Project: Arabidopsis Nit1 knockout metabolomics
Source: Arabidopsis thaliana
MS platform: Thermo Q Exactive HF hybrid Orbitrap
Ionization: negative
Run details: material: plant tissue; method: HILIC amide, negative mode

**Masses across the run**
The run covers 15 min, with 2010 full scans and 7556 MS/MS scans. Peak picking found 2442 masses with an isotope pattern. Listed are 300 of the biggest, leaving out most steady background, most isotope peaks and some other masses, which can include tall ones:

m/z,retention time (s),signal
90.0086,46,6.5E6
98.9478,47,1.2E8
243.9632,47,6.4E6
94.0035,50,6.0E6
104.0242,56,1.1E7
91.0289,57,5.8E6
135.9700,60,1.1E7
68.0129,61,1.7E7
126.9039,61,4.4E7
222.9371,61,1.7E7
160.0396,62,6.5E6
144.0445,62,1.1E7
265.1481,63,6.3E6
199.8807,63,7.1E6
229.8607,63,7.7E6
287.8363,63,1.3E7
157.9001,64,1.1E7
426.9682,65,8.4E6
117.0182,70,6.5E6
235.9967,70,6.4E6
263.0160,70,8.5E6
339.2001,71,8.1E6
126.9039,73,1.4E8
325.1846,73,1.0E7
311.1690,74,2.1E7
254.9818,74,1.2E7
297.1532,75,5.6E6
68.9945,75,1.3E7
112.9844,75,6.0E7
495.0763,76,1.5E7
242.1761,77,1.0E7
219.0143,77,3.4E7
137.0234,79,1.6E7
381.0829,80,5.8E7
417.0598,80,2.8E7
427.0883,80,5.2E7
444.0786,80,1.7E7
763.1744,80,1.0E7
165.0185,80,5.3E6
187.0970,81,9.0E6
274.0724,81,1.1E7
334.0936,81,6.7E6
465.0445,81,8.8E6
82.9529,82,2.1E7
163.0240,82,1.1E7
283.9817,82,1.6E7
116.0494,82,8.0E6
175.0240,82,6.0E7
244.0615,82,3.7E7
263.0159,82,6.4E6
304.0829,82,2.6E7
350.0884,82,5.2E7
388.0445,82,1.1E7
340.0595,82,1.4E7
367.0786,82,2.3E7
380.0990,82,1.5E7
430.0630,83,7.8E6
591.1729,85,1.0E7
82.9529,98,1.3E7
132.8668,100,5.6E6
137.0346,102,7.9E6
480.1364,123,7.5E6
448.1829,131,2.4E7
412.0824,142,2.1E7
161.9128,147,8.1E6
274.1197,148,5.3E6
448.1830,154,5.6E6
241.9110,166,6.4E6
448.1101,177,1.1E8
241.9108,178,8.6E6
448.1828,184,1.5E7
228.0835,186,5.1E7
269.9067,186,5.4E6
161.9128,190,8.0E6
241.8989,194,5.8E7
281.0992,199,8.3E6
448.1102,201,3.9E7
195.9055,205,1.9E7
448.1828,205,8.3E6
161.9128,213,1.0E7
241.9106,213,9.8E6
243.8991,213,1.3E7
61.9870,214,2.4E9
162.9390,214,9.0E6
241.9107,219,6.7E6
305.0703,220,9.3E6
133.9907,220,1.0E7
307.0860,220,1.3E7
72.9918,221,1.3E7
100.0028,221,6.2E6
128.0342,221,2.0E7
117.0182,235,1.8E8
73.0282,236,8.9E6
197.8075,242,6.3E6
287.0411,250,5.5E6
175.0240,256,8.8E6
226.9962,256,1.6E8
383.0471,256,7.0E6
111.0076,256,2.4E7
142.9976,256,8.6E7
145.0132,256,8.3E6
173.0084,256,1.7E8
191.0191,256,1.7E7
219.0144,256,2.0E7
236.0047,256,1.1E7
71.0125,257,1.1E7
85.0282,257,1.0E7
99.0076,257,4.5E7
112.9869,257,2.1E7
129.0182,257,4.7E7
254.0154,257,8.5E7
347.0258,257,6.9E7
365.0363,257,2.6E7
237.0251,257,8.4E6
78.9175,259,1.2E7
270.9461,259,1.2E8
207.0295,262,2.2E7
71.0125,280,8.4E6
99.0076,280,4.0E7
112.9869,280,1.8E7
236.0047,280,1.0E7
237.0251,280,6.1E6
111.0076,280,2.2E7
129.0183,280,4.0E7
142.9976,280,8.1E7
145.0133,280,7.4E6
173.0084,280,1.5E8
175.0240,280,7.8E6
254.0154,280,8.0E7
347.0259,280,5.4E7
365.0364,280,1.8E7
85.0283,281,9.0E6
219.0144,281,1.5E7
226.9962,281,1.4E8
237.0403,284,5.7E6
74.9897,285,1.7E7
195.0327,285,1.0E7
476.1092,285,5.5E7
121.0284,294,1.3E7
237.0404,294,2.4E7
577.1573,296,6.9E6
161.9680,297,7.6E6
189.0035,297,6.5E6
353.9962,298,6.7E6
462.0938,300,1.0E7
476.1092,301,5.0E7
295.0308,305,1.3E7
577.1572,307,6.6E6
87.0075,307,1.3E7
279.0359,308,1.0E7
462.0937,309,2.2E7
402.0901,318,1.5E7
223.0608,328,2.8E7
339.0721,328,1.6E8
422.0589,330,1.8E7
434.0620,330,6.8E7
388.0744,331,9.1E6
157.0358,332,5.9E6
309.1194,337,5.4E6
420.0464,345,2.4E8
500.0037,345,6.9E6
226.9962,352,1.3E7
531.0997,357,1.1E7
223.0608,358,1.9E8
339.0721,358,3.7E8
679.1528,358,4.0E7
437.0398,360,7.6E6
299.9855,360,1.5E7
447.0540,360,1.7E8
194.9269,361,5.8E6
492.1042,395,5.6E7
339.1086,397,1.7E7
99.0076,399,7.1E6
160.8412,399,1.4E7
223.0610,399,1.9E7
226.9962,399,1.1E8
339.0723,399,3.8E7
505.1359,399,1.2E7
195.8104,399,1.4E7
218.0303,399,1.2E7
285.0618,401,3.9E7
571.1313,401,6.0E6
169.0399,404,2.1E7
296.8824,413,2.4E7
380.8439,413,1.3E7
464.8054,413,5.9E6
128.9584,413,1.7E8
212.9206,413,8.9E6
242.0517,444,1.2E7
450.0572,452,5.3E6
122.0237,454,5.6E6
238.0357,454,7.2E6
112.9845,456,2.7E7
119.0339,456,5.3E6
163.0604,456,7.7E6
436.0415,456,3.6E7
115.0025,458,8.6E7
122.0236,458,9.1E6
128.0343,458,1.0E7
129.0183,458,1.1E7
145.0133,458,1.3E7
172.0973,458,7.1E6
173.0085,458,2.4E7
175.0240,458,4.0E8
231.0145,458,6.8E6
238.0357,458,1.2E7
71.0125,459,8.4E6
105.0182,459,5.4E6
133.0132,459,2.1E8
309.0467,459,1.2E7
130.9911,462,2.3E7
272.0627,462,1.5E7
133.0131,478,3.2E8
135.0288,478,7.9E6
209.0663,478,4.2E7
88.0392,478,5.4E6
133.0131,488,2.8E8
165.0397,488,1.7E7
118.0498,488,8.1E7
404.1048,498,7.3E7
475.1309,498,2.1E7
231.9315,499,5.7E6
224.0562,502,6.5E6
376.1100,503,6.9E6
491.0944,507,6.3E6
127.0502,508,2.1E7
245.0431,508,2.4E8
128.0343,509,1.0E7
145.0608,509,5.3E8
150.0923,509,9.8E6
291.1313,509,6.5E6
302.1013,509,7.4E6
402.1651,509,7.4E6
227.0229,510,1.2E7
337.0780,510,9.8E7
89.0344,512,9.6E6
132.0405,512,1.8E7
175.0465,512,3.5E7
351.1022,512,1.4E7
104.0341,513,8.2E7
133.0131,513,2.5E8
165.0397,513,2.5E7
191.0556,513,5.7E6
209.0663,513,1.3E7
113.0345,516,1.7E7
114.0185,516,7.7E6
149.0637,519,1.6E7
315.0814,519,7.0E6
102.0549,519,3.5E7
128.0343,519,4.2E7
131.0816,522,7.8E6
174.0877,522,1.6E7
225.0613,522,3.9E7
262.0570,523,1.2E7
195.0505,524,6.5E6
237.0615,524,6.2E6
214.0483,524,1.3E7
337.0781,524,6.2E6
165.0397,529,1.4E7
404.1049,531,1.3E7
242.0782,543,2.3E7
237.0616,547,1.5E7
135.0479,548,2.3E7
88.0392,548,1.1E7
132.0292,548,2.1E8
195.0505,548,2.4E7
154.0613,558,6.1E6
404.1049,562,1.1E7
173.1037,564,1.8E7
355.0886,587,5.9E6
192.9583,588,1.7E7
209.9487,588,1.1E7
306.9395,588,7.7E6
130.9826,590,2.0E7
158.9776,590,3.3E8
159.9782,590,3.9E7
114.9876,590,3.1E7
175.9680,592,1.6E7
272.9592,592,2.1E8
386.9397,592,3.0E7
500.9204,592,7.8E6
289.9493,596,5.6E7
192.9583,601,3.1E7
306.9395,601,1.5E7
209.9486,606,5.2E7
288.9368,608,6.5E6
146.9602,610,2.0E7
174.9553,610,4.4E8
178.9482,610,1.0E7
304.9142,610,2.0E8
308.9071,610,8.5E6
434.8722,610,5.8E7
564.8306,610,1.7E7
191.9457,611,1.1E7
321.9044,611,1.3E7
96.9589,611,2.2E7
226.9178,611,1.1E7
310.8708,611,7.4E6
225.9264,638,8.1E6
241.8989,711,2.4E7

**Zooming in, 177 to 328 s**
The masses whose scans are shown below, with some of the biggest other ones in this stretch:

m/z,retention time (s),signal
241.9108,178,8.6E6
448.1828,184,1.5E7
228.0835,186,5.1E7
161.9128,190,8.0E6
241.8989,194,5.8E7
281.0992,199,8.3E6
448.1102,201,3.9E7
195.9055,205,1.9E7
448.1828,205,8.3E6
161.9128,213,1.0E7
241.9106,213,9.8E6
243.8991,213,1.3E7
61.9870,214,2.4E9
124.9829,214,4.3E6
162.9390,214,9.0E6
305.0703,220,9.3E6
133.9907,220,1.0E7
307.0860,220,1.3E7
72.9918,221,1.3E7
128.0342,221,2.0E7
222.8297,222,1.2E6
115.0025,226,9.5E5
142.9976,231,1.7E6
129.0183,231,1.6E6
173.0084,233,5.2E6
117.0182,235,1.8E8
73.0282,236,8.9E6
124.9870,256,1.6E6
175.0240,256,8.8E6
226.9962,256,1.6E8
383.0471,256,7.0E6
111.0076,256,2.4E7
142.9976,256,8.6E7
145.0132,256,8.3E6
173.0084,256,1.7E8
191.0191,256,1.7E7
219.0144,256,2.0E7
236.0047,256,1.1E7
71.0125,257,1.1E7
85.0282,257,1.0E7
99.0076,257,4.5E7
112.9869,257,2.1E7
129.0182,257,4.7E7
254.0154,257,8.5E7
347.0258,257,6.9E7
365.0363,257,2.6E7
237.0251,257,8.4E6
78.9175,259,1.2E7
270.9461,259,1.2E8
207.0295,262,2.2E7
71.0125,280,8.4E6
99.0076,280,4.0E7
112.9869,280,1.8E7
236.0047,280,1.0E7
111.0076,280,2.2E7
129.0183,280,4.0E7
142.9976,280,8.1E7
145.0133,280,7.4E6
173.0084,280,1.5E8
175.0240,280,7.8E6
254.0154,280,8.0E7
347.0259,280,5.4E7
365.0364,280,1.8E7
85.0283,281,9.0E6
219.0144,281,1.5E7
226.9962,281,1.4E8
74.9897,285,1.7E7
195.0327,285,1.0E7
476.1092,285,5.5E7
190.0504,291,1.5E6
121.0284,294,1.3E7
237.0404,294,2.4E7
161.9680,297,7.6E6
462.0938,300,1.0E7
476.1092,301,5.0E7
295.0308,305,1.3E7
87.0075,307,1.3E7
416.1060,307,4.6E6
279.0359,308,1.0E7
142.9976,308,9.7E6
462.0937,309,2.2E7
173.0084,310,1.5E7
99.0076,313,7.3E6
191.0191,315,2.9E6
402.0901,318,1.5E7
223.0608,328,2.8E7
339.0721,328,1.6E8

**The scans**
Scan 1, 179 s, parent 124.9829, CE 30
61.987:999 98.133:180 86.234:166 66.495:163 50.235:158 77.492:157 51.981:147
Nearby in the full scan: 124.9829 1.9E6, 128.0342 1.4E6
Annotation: Reads as inorganic or metal-containing ion. A better scan would help confirm this. Estimated probability 0.78.

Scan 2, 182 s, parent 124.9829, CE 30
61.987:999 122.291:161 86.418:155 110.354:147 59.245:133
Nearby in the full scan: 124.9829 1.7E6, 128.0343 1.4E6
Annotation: Reads as inorganic or metal-containing ion. A better scan would help confirm this. Estimated probability 0.78.

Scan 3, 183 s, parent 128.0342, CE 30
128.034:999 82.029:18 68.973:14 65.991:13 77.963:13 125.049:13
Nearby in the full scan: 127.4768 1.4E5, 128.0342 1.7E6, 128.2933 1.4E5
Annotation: Best ion formula, uncertain: C5H6NO3-.

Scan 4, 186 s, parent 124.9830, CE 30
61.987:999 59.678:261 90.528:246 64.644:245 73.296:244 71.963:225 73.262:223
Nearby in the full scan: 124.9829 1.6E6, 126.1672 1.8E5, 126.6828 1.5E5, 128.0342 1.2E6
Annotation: Reads as inorganic or metal-containing ion. A better scan would help confirm this. Estimated probability 0.78.

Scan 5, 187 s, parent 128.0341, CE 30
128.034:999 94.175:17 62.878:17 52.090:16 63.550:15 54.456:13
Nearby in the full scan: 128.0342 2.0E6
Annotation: Composition C5H6NO3-; not identified further. A better scan would help confirm this.

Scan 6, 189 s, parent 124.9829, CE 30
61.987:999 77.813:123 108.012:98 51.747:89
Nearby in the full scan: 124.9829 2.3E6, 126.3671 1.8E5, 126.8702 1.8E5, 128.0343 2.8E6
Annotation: Reads as inorganic or metal-containing ion. A better scan would help confirm this. Estimated probability 0.78.

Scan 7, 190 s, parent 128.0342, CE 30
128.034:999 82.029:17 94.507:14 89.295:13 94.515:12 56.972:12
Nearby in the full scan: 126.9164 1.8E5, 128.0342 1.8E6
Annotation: Composition C5H6NO3-; not identified further. A better scan would help confirm this.

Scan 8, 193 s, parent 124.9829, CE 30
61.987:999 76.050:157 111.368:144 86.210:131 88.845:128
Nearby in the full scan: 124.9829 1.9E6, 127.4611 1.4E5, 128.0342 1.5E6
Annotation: Reads as inorganic or metal-containing ion. A better scan would help confirm this. Estimated probability 0.78.

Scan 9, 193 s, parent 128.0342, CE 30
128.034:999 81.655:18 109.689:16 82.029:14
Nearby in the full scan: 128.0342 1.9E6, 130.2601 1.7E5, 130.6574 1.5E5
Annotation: Composition C5H6NO3-; not identified further. A better scan would help confirm this.

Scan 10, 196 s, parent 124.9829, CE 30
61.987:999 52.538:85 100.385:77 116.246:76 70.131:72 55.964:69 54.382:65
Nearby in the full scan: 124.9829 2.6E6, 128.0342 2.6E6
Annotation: Reads as inorganic or metal-containing ion. A better scan would help confirm this. Estimated probability 0.78.

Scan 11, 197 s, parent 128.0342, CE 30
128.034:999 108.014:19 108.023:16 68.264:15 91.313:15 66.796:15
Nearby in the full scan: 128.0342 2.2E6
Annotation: Composition C5H6NO3-; not identified further. A better scan would help confirm this.

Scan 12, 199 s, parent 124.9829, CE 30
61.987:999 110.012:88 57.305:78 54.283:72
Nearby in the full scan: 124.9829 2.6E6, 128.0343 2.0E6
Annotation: Reads as inorganic or metal-containing ion. A better scan would help confirm this. Estimated probability 0.78.

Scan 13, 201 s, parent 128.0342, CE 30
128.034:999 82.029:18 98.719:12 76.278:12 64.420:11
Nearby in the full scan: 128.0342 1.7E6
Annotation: Composition C5H6NO3-; not identified further. A better scan would help confirm this.

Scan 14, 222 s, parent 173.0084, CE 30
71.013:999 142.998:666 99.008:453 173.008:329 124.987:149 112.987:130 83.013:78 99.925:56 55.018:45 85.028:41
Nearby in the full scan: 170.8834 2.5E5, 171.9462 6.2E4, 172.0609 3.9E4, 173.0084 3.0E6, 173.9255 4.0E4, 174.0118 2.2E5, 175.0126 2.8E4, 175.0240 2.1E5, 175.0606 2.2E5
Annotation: Putatively Dehydroascorbic acid (C6H6O6, [M-H]-): O=C1OC(C(O)CO)C(=O)C1=O. Compound class: Organoheterocyclic compounds > Lactones.
Peaks:
55.018: C3H3O- (C3H2O5 lost)
71.013: C3H3O2- (C3H2O4 lost)
83.013: C4H3O2- (C2H2O4 lost)
85.028: C4H5O2- (C2O4 lost)
99.008: C4H3O3- (C2H2O3 lost)
112.987: C4HO4- from *C1OC(=O)C(=O)C1=O
142.998: C5H3O5- (CH2O lost)
173.008: C6H5O6- (precursor)

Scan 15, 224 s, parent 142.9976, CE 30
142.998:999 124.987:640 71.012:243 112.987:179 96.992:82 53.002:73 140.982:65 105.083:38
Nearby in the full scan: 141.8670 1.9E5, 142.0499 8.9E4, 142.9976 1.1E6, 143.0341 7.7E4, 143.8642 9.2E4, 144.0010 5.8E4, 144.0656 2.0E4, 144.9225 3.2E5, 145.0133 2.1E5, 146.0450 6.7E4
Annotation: Composition C5H3O5-; not identified further. Estimated probability 1.00.
Peaks:
53.002: C3HO- (C2H2O4 lost)
71.012: C3H3O2- (C2O3 lost)
96.992: C4HO3- (CH2O2 lost)
112.987: C4HO4- (CH2O lost)
142.998: C5H3O5- (precursor)

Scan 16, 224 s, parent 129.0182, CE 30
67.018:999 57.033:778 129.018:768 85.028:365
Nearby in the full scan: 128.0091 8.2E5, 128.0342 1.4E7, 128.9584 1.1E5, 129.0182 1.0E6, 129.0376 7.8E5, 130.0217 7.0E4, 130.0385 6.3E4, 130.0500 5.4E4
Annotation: Composition C5H5O4-; not identified further. Estimated probability 1.00.
Peaks:
57.033: C3H5O- (C2O3 lost)
67.018: C4H3O- (CH2O3 lost)
85.028: C4H5O2- (CO2 lost)
129.018: C5H5O4- (precursor)

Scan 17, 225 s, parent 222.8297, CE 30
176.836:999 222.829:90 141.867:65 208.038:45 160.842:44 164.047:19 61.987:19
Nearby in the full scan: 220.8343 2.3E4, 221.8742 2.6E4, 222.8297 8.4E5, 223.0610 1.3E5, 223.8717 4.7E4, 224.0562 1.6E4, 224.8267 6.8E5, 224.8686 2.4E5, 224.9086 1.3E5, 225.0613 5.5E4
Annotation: Reads as inorganic or metal-containing ion. Estimated probability 0.80.

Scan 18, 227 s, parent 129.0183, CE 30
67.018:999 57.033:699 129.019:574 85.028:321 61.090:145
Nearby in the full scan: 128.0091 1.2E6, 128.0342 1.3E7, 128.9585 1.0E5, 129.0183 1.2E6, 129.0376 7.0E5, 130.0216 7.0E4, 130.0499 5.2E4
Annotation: Composition C5H5O4-; not identified further. Estimated probability 1.00.
Peaks:
57.033: C3H5O- (C2O3 lost)
67.018: C4H3O- (CH2O3 lost)
85.028: C4H5O2- (CO2 lost)
129.019: C5H5O4- (precursor)

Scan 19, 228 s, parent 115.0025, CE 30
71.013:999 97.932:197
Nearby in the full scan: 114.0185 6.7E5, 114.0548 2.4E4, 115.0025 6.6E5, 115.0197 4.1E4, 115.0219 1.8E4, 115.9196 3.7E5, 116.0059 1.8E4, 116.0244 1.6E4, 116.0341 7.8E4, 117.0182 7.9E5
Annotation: C4H3O4-; most likely C4H4O4 as [M-H]-. No structure assigned. Estimated probability 0.98.
Chance of each structure for C4H4O4 [M-H]-:
0.33 Fumaric acid, O=C(O)C=CC(=O)O
0.67 none of these
Peaks:
71.013: C3H3O2- (CO2 lost)

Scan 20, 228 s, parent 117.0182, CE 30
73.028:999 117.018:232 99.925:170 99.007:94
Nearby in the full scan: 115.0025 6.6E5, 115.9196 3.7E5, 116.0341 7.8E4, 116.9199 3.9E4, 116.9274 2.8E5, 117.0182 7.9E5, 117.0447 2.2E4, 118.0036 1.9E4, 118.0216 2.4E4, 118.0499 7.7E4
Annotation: Composition C4H5O4-; not identified further. Estimated probability 1.00.
Peaks:
73.028: C3H5O2- (CO2 lost)
99.007: C4H3O3- (H2O lost)
117.018: C4H5O4- (precursor)

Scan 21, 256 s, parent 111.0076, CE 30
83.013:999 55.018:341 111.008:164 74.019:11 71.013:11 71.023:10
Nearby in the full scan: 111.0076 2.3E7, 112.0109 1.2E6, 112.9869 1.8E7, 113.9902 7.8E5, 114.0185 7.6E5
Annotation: Composition C5H3O3-; not identified further. Possibly formed in the source. Estimated probability 0.97.
Peaks:
55.018: C3H3O- (C2O2 lost)
83.013: C4H3O2- (CO lost)
111.008: C5H3O3- (precursor)

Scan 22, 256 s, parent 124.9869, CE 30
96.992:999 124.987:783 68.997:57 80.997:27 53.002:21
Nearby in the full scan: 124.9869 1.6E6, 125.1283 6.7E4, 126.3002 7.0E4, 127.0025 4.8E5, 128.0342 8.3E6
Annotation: C5HO4-; most likely C5H2O4 as [M-H]-. No structure assigned. Estimated probability 0.84.
Chance of each structure for C5H2O4 [M-H]-:
0.16 4,5-dioxofuran-3-carbaldehyde, O=CC1=COC(=O)C1=O
0.84 none of these
Peaks:
68.997: C3HO2- (C2O2 lost)
96.992: C4HO3- (CO lost)
124.987: C5HO4- (precursor)

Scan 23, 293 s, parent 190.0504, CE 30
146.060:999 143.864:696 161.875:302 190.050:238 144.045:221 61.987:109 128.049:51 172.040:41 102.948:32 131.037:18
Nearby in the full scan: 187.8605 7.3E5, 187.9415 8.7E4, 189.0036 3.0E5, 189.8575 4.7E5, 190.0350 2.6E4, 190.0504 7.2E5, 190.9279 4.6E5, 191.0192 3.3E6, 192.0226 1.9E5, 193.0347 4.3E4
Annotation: Composition C10H8NO3-; not identified further. Estimated probability 0.92.
Peaks:
128.049: C9H6N- (CH2O3 lost)
144.045: C9H6NO- (CH2O2 lost)
146.060: C9H8NO- (CO2 lost)
172.040: C10H6NO2- (H2O lost)
190.050: C10H8NO3- (precursor)

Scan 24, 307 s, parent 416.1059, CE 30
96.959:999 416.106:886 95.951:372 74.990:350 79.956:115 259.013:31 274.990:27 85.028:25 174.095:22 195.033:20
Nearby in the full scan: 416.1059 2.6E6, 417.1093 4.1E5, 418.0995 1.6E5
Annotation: C14H26NO9S2-; most likely C14H27NO9S2 as [M-H]-. No structure assigned. Estimated probability 0.97. Class: Organooxygen compounds.
Peaks:
74.990: C2H3OS-
96.959: HO4S-
416.106: C14H26NO9S2- (precursor)

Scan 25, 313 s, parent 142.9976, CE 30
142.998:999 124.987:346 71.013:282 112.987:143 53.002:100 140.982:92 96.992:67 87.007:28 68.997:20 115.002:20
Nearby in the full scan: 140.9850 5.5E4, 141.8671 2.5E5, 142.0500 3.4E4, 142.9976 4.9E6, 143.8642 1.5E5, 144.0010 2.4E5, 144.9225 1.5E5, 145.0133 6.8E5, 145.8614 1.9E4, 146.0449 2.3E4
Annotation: Composition C5H3O5-; not identified further. Estimated probability 1.00.
Peaks:
53.002: C3HO- (C2H2O4 lost)
68.997: C3HO2- (C2H2O3 lost)
71.013: C3H3O2- (C2O3 lost)
87.007: C3H3O3- (C2O2 lost)
96.992: C4HO3- (CH2O2 lost)
112.987: C4HO4- (CH2O lost)
115.002: C4H3O4- (CO lost)
142.998: C5H3O5- (precursor)

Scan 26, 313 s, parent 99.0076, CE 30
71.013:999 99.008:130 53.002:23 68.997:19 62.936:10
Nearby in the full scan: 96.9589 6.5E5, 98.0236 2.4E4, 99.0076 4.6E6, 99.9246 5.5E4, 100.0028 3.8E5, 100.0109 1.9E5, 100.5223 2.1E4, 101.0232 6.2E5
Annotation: Composition C4H3O3-; not identified further. Estimated probability 1.00.
Peaks:
71.013: C3H3O2- (CO lost)
99.008: C4H3O3- (precursor)

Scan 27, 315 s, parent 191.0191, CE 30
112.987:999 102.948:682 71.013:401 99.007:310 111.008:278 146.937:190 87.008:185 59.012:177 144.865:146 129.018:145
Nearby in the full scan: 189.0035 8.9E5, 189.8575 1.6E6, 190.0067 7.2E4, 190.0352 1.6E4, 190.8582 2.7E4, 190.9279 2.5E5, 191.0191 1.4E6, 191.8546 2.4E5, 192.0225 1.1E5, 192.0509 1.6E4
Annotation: Composition C6H7O7-; not identified further. Estimated probability 1.00.
Peaks:
59.012: C2H3O2- (C4H4O5 lost)
71.013: C3H3O2- (C3H4O5 lost)
87.008: C3H3O3- (C3H4O4 lost)
99.007: C4H3O3- (C2H4O4 lost)
111.008: C5H3O3- (CH4O4 lost)
112.987: C4HO4- (C2H6O3 lost)
129.018: C5H5O4- (CH2O3 lost)

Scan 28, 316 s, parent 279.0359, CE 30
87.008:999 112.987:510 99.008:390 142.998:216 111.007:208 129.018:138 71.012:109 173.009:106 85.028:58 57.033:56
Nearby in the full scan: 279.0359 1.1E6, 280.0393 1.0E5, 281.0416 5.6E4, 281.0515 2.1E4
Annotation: Composition C9H11O10-; not identified further. Another ion of the same compound would help confirm this. Estimated probability 0.91.
Peaks:
57.033: C3H5O-
71.012: C3H3O2-
85.028: C4H5O2- (C5H6O8 lost)
87.008: C3H3O3- (C6H8O7 lost)
99.008: C4H3O3- (C5H8O7 lost)
111.007: C5H3O3- (C4H8O7 lost)
112.987: C4HO4- (C5H10O6 lost)
129.018: C5H5O4- (C4H6O6 lost)
142.998: C5H3O5- (C4H8O5 lost)
173.009: C6H5O6- (C3H6O4 lost)

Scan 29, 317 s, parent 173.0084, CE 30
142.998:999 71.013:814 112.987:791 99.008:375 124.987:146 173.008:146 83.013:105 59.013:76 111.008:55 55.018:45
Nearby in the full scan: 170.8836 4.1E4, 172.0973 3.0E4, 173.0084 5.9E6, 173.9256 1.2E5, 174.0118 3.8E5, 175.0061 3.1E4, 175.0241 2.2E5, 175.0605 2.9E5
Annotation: C6H6O6, seen as [M-H]-. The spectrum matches Dehydroascorbic acid, O=C1OC(C(O)CO)C(=O)C1=O (MSI level 2). (Organoheterocyclic compounds > Lactones).
Peaks:
55.018: C3H3O- (C3H2O5 lost)
59.013: C2H3O2- acetate or sugar cross-ring ion
71.013: C3H3O2- (C3H2O4 lost)
83.013: C4H3O2- (C2H2O4 lost)
99.008: C4H3O3- (C2H2O3 lost)
111.008: C5H3O3- (CH2O3 lost)
112.987: C4HO4- from *C1OC(=O)C(=O)C1=O
142.998: C5H3O5- (CH2O lost)
173.008: C6H5O6- (precursor)

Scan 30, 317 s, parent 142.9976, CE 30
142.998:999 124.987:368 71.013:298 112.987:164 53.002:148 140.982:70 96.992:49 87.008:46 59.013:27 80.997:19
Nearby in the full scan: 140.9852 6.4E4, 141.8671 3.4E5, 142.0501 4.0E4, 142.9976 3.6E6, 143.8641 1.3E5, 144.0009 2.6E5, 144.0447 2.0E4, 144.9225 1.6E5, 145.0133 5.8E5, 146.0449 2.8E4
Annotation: Composition C5H3O5-; not identified further. Estimated probability 1.00.
Peaks:
53.002: C3HO- (C2H2O4 lost)
59.013: C2H3O2- (C3O3 lost)
71.013: C3H3O2- (C2O3 lost)
80.997: C4HO2- (CH2O3 lost)
87.008: C3H3O3- (C2O2 lost)
96.992: C4HO3- (CH2O2 lost)
112.987: C4HO4- (CH2O lost)
142.998: C5H3O5- (precursor)

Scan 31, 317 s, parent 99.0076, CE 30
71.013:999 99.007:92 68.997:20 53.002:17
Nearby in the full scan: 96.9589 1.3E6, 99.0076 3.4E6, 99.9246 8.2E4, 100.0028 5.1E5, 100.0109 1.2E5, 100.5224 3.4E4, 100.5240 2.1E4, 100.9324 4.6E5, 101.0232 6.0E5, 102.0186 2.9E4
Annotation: Composition C4H3O3-; not identified further. Estimated probability 1.00.
Peaks:
71.013: C3H3O2- (CO lost)
99.007: C4H3O3- (precursor)

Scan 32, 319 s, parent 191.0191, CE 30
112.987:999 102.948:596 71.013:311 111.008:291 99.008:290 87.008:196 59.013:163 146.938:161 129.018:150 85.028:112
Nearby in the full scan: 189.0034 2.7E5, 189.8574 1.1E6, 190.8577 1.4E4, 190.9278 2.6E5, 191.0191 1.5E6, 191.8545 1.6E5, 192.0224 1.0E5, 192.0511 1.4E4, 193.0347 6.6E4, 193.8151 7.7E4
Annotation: Composition C6H7O7-; not identified further. Estimated probability 1.00.
Peaks:
59.013: C2H3O2- (C4H4O5 lost)
71.013: C3H3O2- (C3H4O5 lost)
85.028: C4H5O2- (C2H2O5 lost)
87.008: C3H3O3- (C3H4O4 lost)
99.008: C4H3O3- (C2H4O4 lost)
111.008: C5H3O3- (CH4O4 lost)
112.987: C4HO4- (C2H6O3 lost)
129.018: C5H5O4- (CH2O3 lost)

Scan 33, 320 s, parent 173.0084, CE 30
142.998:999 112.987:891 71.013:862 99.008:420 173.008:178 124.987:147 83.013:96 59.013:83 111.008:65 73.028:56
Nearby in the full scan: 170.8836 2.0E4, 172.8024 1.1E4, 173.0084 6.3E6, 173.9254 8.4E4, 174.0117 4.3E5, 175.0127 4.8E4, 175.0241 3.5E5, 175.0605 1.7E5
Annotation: Neutral formula C6H6O6 ([M-H]-); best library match Dehydroascorbic acid, SMILES O=C1OC(C(O)CO)C(=O)C1=O. Belongs to Organoheterocyclic compounds / Lactones.
Peaks:
59.013: C2H3O2- acetate or sugar cross-ring ion
71.013: C3H3O2- (C3H2O4 lost)
73.028: C3H5O2- (C3O4 lost)
83.013: C4H3O2- (C2H2O4 lost)
99.008: C4H3O3- (C2H2O3 lost)
111.008: C5H3O3- (CH2O3 lost)
112.987: C4HO4- from *C1OC(=O)C(=O)C1=O
142.998: C5H3O5- (CH2O lost)
173.008: C6H5O6- (precursor)

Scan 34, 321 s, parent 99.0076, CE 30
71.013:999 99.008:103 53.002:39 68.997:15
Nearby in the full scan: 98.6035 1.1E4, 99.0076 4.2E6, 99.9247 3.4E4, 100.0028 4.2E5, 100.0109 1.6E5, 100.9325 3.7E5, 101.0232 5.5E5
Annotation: Composition C4H3O3-; not identified further. Estimated probability 1.00.
Peaks:
71.013: C3H3O2- (CO lost)
99.008: C4H3O3- (precursor)

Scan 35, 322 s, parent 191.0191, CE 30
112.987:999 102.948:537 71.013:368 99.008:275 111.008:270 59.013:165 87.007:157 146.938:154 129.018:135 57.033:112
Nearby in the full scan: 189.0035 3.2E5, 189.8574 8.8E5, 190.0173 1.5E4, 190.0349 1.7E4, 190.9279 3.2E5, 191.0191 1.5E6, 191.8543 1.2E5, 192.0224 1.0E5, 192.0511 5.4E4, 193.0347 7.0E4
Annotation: Composition C6H7O7-; not identified further. Estimated probability 1.00.
Peaks:
57.033: C3H5O- (C3H2O6 lost)
59.013: C2H3O2- (C4H4O5 lost)
71.013: C3H3O2- (C3H4O5 lost)
87.007: C3H3O3- (C3H4O4 lost)
99.008: C4H3O3- (C2H4O4 lost)
111.008: C5H3O3- (CH4O4 lost)
112.987: C4HO4- (C2H6O3 lost)
129.018: C5H5O4- (CH2O3 lost)

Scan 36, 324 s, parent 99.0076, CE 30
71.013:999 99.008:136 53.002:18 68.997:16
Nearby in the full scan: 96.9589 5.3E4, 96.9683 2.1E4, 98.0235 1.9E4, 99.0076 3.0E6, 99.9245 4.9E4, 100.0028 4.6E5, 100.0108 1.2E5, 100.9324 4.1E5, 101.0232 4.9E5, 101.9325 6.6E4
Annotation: Composition C4H3O3-; not identified further. Estimated probability 1.00.
Peaks:
71.013: C3H3O2- (CO lost)
99.008: C4H3O3- (precursor)

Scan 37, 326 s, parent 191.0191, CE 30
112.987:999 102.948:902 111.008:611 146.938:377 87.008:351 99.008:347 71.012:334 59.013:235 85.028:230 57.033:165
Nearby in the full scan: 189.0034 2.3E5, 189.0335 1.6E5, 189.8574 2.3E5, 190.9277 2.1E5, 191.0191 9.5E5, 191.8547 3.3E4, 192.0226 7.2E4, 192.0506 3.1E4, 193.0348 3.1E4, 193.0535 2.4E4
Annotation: Composition C6H7O7-; not identified further. Estimated probability 1.00.
Peaks:
57.033: C3H5O- (C3H2O6 lost)
59.013: C2H3O2- (C4H4O5 lost)
71.012: C3H3O2- (C3H4O5 lost)
85.028: C4H5O2- (C2H2O5 lost)
87.008: C3H3O3- (C3H4O4 lost)
99.008: C4H3O3- (C2H4O4 lost)
111.008: C5H3O3- (CH4O4 lost)
112.987: C4HO4- (C2H6O3 lost)

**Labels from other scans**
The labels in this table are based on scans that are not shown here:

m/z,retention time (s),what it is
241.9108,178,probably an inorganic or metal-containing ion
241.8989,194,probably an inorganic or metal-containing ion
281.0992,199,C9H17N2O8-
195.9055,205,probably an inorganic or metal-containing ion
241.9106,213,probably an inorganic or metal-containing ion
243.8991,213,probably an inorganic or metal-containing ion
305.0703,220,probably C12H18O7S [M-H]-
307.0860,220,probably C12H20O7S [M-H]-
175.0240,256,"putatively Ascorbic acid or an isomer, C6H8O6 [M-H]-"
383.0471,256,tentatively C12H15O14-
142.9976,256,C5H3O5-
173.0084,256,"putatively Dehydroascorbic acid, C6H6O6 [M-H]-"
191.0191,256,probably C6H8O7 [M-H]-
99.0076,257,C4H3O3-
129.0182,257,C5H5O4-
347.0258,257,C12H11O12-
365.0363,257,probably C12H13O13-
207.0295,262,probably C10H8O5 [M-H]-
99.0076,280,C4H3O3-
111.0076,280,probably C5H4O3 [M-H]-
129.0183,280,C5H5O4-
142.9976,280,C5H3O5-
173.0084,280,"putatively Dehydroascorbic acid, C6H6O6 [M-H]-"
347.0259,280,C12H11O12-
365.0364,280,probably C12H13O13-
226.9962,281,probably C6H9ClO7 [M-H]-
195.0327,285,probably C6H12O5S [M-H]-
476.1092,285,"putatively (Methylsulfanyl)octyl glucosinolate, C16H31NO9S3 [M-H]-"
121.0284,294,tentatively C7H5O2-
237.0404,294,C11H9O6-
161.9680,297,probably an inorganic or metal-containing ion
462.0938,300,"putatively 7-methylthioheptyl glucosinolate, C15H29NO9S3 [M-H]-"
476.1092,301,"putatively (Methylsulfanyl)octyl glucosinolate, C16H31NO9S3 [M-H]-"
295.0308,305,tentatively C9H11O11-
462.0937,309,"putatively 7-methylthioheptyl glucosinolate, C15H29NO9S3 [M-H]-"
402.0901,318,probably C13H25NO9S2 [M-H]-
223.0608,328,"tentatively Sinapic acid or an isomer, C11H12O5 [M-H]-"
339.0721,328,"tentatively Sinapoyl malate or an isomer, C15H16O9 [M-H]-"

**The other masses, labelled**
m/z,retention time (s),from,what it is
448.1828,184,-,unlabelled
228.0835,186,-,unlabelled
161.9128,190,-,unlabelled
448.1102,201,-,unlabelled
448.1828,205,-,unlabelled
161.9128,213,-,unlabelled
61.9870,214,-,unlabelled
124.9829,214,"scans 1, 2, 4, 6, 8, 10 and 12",probably an inorganic or metal-containing ion
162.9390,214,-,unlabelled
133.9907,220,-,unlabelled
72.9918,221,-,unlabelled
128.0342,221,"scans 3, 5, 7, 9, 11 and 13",tentatively C5H6NO3-
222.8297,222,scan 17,probably an inorganic or metal-containing ion
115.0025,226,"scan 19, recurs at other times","probably C4H4O4 [M-H]- (perhaps background, or a peak's tail)"
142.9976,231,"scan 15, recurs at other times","C5H3O5- (perhaps background, or a peak's tail)"
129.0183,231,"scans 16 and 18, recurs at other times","C5H5O4- (perhaps background, or a peak's tail)"
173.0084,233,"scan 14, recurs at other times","putatively Dehydroascorbic acid, C6H6O6 [M-H]- (perhaps background, or a peak's tail)"
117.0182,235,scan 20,C4H5O4-
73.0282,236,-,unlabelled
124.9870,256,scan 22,probably C5H2O4 [M-H]-
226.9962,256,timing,probably [M+Cl]- of the molecule that gives 191.0191 (C6H8O7)
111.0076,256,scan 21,probably C5H3O3-
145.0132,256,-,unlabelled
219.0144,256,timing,probably [M+HCOO]- of the molecule that gives 173.0084 (putatively Dehydroascorbic acid)
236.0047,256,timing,probably [M+NO3]- of the molecule that gives 173.0084 (putatively Dehydroascorbic acid)
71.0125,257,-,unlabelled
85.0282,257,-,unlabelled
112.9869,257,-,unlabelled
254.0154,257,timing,probably [M+NO3]- of the molecule that gives 191.0191 (C6H8O7)
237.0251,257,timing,probably [M+HCOO]- of the molecule that gives 191.0191 (C6H8O7)
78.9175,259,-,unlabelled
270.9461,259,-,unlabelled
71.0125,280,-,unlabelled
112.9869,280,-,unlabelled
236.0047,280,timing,probably [M+NO3]- of the molecule that gives 173.0084 (putatively Dehydroascorbic acid)
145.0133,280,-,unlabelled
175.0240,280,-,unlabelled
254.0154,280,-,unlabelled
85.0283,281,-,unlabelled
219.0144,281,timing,probably [M+HCOO]- of the molecule that gives 173.0084 (putatively Dehydroascorbic acid)
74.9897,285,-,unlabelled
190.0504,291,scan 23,C10H8NO3-
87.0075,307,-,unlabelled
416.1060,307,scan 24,probably C14H27NO9S2 [M-H]-
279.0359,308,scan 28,probably C9H11O10-
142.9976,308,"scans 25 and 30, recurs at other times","C5H3O5- (perhaps background, or a peak's tail)"
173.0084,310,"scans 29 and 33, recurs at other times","putatively Dehydroascorbic acid, C6H6O6 [M-H]- (perhaps background, or a peak's tail)"
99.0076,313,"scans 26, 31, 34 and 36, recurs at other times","C4H3O3- (perhaps background, or a peak's tail)"
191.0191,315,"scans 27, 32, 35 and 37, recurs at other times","C6H7O7- (perhaps background, or a peak's tail)"

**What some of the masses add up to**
- At 256 s, 3 masses probably come from one molecule, putatively Dehydroascorbic acid (C6H6O6): 173.0084 [M-H]-, 219.0144 [M+HCOO]- and 236.0047 [M+NO3]-.
- At 256 s, 4 masses probably come from one molecule, C6H8O7: 191.0191 [M-H]-, 237.0251 [M+HCOO]-, 226.9962 [M+Cl]- and 254.0154 [M+NO3]-.
- At 280 s, 3 masses probably come from one molecule, putatively Dehydroascorbic acid (C6H6O6): 173.0084 [M-H]-, 219.0144 [M+HCOO]- and 236.0047 [M+NO3]-.